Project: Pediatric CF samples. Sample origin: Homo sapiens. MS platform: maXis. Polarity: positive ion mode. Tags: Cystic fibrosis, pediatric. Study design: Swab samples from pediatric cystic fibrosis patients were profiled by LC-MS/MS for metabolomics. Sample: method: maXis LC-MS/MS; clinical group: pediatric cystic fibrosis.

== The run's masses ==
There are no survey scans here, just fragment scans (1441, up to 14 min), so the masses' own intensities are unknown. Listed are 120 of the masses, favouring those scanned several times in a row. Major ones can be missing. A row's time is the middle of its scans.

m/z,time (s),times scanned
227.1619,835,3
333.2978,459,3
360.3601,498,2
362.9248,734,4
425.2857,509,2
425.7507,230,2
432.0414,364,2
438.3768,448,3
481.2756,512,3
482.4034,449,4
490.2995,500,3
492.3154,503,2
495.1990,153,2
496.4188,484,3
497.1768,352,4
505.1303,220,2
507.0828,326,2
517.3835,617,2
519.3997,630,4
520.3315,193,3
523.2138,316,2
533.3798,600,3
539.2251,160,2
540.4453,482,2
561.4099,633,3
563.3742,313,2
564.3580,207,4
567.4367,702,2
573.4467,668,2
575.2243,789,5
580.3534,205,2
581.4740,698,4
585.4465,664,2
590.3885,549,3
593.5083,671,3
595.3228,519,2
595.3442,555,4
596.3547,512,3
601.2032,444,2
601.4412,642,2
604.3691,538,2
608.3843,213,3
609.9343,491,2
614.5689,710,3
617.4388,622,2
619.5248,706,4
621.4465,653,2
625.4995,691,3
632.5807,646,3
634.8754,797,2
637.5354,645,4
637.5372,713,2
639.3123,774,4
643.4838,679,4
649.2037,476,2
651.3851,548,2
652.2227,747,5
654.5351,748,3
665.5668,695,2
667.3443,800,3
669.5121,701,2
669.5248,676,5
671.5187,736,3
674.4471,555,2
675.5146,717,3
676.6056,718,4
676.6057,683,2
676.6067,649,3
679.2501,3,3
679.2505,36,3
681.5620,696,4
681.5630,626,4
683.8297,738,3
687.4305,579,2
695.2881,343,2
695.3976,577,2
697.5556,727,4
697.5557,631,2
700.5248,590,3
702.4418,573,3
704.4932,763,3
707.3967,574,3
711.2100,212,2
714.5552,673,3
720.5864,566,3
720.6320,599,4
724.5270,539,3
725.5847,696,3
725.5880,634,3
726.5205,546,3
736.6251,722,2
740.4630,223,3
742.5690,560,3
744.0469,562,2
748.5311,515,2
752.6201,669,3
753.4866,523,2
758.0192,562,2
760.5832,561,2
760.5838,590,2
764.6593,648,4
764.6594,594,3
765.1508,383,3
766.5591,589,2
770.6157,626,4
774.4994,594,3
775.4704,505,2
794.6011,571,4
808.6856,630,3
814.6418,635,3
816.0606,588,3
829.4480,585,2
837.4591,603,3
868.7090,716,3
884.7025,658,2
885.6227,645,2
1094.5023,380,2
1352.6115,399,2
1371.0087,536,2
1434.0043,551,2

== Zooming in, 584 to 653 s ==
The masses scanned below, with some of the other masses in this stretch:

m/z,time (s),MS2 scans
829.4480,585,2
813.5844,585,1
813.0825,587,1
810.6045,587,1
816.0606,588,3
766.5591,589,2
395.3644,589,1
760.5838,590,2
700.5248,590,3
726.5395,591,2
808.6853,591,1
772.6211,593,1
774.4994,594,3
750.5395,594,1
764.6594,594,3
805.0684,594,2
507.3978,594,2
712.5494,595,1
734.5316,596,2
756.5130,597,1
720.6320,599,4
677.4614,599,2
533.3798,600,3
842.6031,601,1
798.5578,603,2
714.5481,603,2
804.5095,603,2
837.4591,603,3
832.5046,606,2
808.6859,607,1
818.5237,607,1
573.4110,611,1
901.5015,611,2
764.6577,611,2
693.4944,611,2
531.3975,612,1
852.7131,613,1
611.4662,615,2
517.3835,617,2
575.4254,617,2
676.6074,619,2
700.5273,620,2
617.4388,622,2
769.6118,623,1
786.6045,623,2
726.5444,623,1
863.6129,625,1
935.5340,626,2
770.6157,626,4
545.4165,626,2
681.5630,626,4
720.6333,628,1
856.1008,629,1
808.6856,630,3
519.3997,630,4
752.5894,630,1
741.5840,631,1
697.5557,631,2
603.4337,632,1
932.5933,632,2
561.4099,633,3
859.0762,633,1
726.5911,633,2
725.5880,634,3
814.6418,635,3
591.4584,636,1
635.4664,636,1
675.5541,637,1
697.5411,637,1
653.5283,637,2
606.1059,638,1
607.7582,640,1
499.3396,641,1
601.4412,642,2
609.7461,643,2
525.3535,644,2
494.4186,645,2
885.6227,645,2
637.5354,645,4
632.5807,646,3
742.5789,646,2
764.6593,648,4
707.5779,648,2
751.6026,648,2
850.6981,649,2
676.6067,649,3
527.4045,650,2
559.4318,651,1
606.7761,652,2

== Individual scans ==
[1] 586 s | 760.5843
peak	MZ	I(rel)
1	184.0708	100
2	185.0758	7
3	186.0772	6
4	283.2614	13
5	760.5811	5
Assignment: The ion is C42H83NO8P+.

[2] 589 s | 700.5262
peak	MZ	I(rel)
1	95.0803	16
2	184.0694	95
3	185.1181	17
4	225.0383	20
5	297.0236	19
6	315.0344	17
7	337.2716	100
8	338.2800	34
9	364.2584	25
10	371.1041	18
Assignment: Best ion formula, uncertain: C39H75NO7P+.

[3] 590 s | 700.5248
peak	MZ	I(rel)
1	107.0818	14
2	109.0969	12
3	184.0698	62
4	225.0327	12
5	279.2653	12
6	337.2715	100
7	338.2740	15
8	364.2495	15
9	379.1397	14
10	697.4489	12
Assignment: Best ion formula, uncertain: C39H75NO7P+.

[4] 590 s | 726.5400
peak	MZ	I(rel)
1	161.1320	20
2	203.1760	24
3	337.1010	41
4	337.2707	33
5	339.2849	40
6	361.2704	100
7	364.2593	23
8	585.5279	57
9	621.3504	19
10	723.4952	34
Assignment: By mass alone: 161.1320 C12H17+. Formula candidates: C39H78NNaO7P+ 0.20.

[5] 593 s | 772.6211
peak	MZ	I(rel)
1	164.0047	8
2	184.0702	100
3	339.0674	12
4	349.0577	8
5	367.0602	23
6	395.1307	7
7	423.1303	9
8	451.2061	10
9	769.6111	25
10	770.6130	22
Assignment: Best ion formula, uncertain: C44H87NO7P+.

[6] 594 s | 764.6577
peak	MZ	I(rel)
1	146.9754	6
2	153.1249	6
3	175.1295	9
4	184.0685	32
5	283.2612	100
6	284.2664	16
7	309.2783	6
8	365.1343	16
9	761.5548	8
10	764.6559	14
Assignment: Best ion formula, uncertain: C43H90NO9+. A better scan would help confirm this.
Candidates for C43H86O9 [M+NH4]+, with the chance of each: CCCCCCCCCCCCCCCC(=O)OCCOCCOCCOCCOCCOCCOCCOCCCCCCCCCCCCC, p=0.34; not listed, p=0.66

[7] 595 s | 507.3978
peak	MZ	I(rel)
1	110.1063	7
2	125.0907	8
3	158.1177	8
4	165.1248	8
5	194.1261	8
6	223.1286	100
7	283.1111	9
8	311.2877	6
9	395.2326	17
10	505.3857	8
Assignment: Best ion formula, uncertain: C29H56NaO5+. A better scan would help confirm this.

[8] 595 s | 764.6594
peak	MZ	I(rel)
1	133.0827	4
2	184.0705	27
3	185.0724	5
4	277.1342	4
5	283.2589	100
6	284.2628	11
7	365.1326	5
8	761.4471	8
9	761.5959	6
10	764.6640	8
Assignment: Best ion formula, uncertain: C43H90NO9+. A better scan would help confirm this. Some main peaks are unassigned, so the spectrum may be mixed.

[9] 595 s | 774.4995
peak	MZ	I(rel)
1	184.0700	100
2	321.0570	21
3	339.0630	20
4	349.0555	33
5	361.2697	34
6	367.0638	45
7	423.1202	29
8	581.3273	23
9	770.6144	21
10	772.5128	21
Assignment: Best ion formula, uncertain: C44H73NO8P+. A better scan would help confirm this.

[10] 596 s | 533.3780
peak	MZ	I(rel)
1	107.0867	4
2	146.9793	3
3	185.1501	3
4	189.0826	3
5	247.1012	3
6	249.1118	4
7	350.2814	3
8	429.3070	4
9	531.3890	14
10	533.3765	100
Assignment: Best ion formula, uncertain: C30H54NaO6+. Another ion of the same compound would help confirm this.

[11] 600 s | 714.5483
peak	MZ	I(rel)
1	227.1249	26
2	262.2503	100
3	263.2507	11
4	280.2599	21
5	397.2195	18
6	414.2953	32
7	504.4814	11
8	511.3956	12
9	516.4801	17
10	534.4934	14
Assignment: The ion is C40H76NO9+. A better scan would help confirm this. Some main peaks are unassigned, so the spectrum may be mixed.

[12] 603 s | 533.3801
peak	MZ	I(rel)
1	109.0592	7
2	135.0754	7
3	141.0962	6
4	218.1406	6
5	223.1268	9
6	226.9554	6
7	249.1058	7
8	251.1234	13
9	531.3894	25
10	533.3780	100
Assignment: Best ion formula, uncertain: C30H54NaO6+. Another ion of the same compound would help confirm this.

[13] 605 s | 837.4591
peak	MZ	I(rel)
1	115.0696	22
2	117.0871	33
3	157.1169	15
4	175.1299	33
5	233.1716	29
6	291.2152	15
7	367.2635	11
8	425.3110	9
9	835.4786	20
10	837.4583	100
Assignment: No confident match or formula.

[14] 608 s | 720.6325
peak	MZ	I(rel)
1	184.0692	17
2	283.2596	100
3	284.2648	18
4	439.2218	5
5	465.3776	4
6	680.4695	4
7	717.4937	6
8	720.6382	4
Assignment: Best ion formula, uncertain: C41H86NO8+. A better scan would help confirm this. Some main peaks are unassigned, so the spectrum may be mixed.

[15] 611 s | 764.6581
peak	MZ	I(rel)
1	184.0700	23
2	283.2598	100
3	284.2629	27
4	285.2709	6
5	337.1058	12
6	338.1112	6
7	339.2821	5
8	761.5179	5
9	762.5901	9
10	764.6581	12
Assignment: Best ion formula, uncertain: C43H90NO9+. A better scan would help confirm this. Some main peaks are unassigned, so the spectrum may be mixed.

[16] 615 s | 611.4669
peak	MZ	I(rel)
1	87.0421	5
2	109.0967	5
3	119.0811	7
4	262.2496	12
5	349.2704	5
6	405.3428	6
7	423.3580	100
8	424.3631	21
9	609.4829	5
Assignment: Best ion formula, uncertain: C39H63O5+. A better scan would help confirm this.

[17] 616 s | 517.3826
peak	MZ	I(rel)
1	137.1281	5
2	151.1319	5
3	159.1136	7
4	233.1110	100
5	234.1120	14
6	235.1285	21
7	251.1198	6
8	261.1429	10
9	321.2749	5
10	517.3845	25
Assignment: Best ion formula, uncertain: C30H54NaO5+. Another ion of the same compound would help confirm this. Some main peaks are unassigned, so the spectrum may be mixed.

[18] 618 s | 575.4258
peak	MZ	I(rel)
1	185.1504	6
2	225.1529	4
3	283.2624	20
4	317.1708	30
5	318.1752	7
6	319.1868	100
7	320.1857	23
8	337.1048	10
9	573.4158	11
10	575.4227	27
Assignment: Best ion formula, uncertain: C33H60NaO6+.

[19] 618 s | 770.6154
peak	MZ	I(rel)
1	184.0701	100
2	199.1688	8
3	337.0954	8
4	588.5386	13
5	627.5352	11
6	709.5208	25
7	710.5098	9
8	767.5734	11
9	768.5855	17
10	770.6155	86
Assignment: A weak lead: SM 38:4;O2, C43H81N2O6P, [M+NH4]+.

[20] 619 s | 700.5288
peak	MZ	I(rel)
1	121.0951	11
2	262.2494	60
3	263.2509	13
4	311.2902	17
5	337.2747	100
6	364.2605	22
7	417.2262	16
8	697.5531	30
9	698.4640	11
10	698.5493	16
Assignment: The ion is C39H75NO7P+. A better scan would help confirm this.

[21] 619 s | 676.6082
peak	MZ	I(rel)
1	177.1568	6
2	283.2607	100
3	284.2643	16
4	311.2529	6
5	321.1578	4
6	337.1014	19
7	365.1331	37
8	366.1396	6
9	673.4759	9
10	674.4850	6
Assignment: Best ion formula, uncertain: C39H82NO7+.

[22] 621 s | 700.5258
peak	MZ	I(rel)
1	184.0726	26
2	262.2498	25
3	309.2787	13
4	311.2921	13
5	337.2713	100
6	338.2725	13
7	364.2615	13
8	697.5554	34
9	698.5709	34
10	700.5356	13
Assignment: The ion is C39H75NO7P+.

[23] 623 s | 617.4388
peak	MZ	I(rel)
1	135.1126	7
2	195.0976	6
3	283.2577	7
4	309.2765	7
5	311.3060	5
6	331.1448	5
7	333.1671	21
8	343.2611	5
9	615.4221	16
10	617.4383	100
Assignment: Best ion formula, uncertain: C35H62NaO7+. Another ion of the same compound would help confirm this.

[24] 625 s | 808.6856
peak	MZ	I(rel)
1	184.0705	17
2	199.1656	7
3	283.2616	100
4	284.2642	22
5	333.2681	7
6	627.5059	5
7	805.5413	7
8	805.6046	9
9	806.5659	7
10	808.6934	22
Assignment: Tentatively CCCCCCCCCCCCCCCC(=O)OCCOCCOCCOCCOCCOCCOCCOCCOCCCCCCCCCCCCC or a related isomer (C45H90O10, [M+NH4]+). A better scan would help confirm this.

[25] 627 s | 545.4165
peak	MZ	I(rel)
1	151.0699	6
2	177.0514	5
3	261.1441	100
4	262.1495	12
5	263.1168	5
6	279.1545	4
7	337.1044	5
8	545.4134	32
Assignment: Likely formula C32H58O5 ([M+Na]+, ion C32H58NaO5+).
Candidates for C32H58O5 [M+Na]+, with the chance of each: CCCCCCCCCCCCCCCCCC(=O)OC1CCC(C)C23OC(C)C(CC(O)C12C)C3O (in silico), p=0.04; CCCCCCCCCCCCCCCCCC(=O)OC1CCC(O)C2CC(=O)OC(C)CCCCC12 (in silico), p=0.03; CCCCCCCCCCCCCCCCCOC1OC2OC3(C)CCC4C(C)CCC(C1C)C24OO3 (in silico), p=0.03; not listed, p=0.90

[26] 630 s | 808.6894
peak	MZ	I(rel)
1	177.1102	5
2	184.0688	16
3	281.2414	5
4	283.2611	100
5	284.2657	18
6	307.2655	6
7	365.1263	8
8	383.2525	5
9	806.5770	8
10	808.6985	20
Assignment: Tentatively CCCCCCCCCCCCCCCC(=O)OCCOCCOCCOCCOCCOCCOCCOCCOCCCCCCCCCCCCC or a related isomer (C45H90O10, [M+NH4]+). A better scan would help confirm this.

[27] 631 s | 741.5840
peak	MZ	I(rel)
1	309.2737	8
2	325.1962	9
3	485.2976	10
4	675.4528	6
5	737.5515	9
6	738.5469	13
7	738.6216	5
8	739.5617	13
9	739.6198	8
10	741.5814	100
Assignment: Best ion formula, uncertain: C40H83N2NaO6P+. Another ion of the same compound would help confirm this.

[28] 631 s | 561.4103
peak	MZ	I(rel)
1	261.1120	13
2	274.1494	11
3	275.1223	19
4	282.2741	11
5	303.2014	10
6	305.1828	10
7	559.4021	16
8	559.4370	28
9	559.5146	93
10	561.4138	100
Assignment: Best ion formula, uncertain: C34H57O6+. A better scan would help confirm this. Some main peaks are unassigned, so the spectrum may be mixed.

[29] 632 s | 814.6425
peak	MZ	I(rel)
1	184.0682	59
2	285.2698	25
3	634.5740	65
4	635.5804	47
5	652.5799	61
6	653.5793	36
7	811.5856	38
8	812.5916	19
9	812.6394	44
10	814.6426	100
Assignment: Best ion formula, uncertain: C46H88NO10+. A better scan would help confirm this.

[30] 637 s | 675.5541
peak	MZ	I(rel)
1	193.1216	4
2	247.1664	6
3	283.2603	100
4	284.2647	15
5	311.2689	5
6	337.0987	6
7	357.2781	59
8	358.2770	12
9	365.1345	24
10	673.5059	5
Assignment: Best ion formula, uncertain: C42H75O6+. The call may need more than this one scan. Some main peaks are unassigned, so the spectrum may be mixed.

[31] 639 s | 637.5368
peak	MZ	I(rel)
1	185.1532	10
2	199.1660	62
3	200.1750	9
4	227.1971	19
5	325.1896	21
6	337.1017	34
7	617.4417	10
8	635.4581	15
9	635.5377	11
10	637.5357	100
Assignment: Best ion formula, uncertain: C39H73O6+. A better scan would help confirm this.

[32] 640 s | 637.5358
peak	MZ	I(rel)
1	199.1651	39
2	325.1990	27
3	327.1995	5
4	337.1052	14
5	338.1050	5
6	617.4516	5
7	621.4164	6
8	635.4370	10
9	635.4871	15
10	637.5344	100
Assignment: Best ion formula, uncertain: C39H73O6+. A better scan would help confirm this.

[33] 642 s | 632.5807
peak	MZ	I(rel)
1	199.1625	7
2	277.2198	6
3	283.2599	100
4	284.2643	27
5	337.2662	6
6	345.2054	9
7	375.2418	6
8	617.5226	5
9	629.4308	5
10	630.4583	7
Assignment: The ion is C37H78NO6+. A better scan would help confirm this. Some main peaks are unassigned, so the spectrum may be mixed.

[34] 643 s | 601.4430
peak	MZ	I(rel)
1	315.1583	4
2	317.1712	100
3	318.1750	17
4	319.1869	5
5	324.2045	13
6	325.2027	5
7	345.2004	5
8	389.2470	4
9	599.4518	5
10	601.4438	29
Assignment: Best ion formula, uncertain: C37H61O6+. A better scan would help confirm this. Some main peaks are unassigned, so the spectrum may be mixed.

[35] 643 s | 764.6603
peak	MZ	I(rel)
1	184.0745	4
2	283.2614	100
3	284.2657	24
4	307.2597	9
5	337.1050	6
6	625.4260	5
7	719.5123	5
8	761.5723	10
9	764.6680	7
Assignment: Best ion formula, uncertain: C43H90NO9+. A better scan would help confirm this.
Candidates for C43H86O9 [M+NH4]+, with the chance of each: CCCCCCCCCCCCCCCC(=O)OCCOCCOCCOCCOCCOCCOCCOCCCCCCCCCCCCC, p=0.34; not listed, p=0.66

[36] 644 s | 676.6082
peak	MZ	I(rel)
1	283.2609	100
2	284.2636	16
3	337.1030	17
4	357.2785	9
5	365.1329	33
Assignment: [M+NH4]+ of C39H78O7; probably CCCCCCCCCCCCCCCC(=O)OCCOCCOCCOCCOCCOCCCCCCCCCCCCC or a near isomer.

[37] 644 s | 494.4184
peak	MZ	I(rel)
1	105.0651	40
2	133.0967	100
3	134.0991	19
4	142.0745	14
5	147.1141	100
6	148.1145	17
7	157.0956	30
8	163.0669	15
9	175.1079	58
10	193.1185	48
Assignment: Best ion formula, uncertain: C30H56NO4+. A better scan would help confirm this. Some main peaks are unassigned, so the spectrum may be mixed.

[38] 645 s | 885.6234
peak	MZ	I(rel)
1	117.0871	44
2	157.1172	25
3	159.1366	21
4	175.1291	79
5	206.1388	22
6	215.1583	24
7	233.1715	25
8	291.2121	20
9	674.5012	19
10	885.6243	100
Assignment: Unassigned.

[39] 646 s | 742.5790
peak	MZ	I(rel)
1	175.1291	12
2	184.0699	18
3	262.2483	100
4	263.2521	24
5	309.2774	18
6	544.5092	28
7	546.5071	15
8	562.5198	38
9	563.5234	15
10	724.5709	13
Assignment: Neutral losses: H2O to 724.5709. The ion is C42H80NO9+.

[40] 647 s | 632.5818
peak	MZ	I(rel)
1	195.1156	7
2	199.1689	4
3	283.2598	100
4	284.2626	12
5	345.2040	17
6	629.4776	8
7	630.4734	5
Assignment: The ion is C37H78NO6+. A better scan would help confirm this. Some main peaks are unassigned, so the spectrum may be mixed.

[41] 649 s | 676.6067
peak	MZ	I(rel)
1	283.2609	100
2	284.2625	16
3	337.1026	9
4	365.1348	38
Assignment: [M+NH4]+ of C39H78O7; probably CCCCCCCCCCCCCCCC(=O)OCCOCCOCCOCCOCCOCCCCCCCCCCCCC or a near isomer.

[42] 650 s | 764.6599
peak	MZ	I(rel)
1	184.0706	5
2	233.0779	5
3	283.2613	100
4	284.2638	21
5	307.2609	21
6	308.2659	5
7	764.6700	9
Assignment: Best ion formula, uncertain: C43H90NO9+.
Candidates for C43H86O9 [M+NH4]+, with the chance of each: CCCCCCCCCCCCCCCC(=O)OCCOCCOCCOCCOCCOCCOCCOCCCCCCCCCCCCC, p=0.48; not listed, p=0.52

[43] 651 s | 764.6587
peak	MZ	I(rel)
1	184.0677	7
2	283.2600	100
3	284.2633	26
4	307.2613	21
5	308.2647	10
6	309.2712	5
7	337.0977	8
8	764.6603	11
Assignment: Best ion formula, uncertain: C43H90NO9+. A better scan would help confirm this. Some main peaks are unassigned, so the spectrum may be mixed.

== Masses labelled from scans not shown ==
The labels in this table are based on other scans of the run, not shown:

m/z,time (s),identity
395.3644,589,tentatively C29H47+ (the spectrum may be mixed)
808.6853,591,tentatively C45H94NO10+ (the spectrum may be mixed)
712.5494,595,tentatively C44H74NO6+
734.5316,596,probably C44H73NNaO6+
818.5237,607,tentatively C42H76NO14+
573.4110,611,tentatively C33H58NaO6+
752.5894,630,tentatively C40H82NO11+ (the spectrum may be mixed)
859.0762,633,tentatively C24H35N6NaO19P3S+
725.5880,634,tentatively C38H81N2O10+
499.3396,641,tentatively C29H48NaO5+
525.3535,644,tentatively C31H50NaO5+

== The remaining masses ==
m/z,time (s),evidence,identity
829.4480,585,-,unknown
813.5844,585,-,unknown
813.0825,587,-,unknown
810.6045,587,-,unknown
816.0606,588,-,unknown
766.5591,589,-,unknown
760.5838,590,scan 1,probably C42H83NO8P+
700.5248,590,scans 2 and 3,tentatively C39H75NO7P+
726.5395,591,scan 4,unknown
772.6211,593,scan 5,tentatively C44H87NO7P+
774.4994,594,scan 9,tentatively C44H73NO8P+
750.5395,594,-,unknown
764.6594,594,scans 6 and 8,tentatively C43H90NO9+
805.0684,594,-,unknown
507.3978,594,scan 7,tentatively C29H56NaO5+
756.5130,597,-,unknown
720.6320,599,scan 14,tentatively C41H86NO8+ (the spectrum may be mixed)
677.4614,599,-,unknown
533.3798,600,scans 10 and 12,tentatively C30H54NaO6+
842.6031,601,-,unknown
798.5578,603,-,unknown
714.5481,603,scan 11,probably C40H76NO9+ (the spectrum may be mixed)
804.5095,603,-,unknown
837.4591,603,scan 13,unknown
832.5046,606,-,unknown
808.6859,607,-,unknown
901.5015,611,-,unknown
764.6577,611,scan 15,tentatively C43H90NO9+ (the spectrum may be mixed)
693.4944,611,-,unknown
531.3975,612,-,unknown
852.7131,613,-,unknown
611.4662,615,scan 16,tentatively C39H63O5+
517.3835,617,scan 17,tentatively C30H54NaO5+ (the spectrum may be mixed)
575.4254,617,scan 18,tentatively C33H60NaO6+
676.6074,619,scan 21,tentatively C39H82NO7+
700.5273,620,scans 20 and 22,probably C39H75NO7P+
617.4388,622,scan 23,tentatively C35H62NaO7+
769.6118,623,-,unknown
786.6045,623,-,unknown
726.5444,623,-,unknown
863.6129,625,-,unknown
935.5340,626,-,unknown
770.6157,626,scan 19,"tentatively SM 38:4;O2, C43H81N2O6P [M+NH4]+"
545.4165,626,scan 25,probably C32H58O5 [M+Na]+
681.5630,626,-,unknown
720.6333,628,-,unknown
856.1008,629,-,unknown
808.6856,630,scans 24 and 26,"tentatively CCCCCCCCCCCCCCCC(=O)OCCOCCOCCOCCOCCOCCOCCOCCOCCCCCCCCCCCCC or an isomer, C45H90O10 [M+NH4]+, usually a lab contaminant"
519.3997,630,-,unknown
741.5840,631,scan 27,tentatively C40H83N2NaO6P+
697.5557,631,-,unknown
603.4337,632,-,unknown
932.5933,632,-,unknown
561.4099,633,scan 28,tentatively C34H57O6+ (the spectrum may be mixed)
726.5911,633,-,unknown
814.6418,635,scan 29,tentatively C46H88NO10+
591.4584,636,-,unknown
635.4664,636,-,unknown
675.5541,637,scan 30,tentatively C42H75O6+ (the spectrum may be mixed)
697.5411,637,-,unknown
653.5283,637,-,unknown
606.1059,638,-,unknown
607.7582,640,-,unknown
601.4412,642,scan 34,tentatively C37H61O6+ (the spectrum may be mixed)
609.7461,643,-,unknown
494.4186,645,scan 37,tentatively C30H56NO4+ (the spectrum may be mixed)
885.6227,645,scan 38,unknown
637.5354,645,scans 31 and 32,tentatively C39H73O6+
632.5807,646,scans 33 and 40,probably C37H78NO6+ (the spectrum may be mixed)
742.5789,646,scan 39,probably C42H80NO9+
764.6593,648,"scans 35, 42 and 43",tentatively C43H90NO9+
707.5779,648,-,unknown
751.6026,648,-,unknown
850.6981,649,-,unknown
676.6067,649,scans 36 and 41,"likely CCCCCCCCCCCCCCCC(=O)OCCOCCOCCOCCOCCOCCCCCCCCCCCCC or an isomer, C39H78O7 [M+NH4]+, usually a lab contaminant"
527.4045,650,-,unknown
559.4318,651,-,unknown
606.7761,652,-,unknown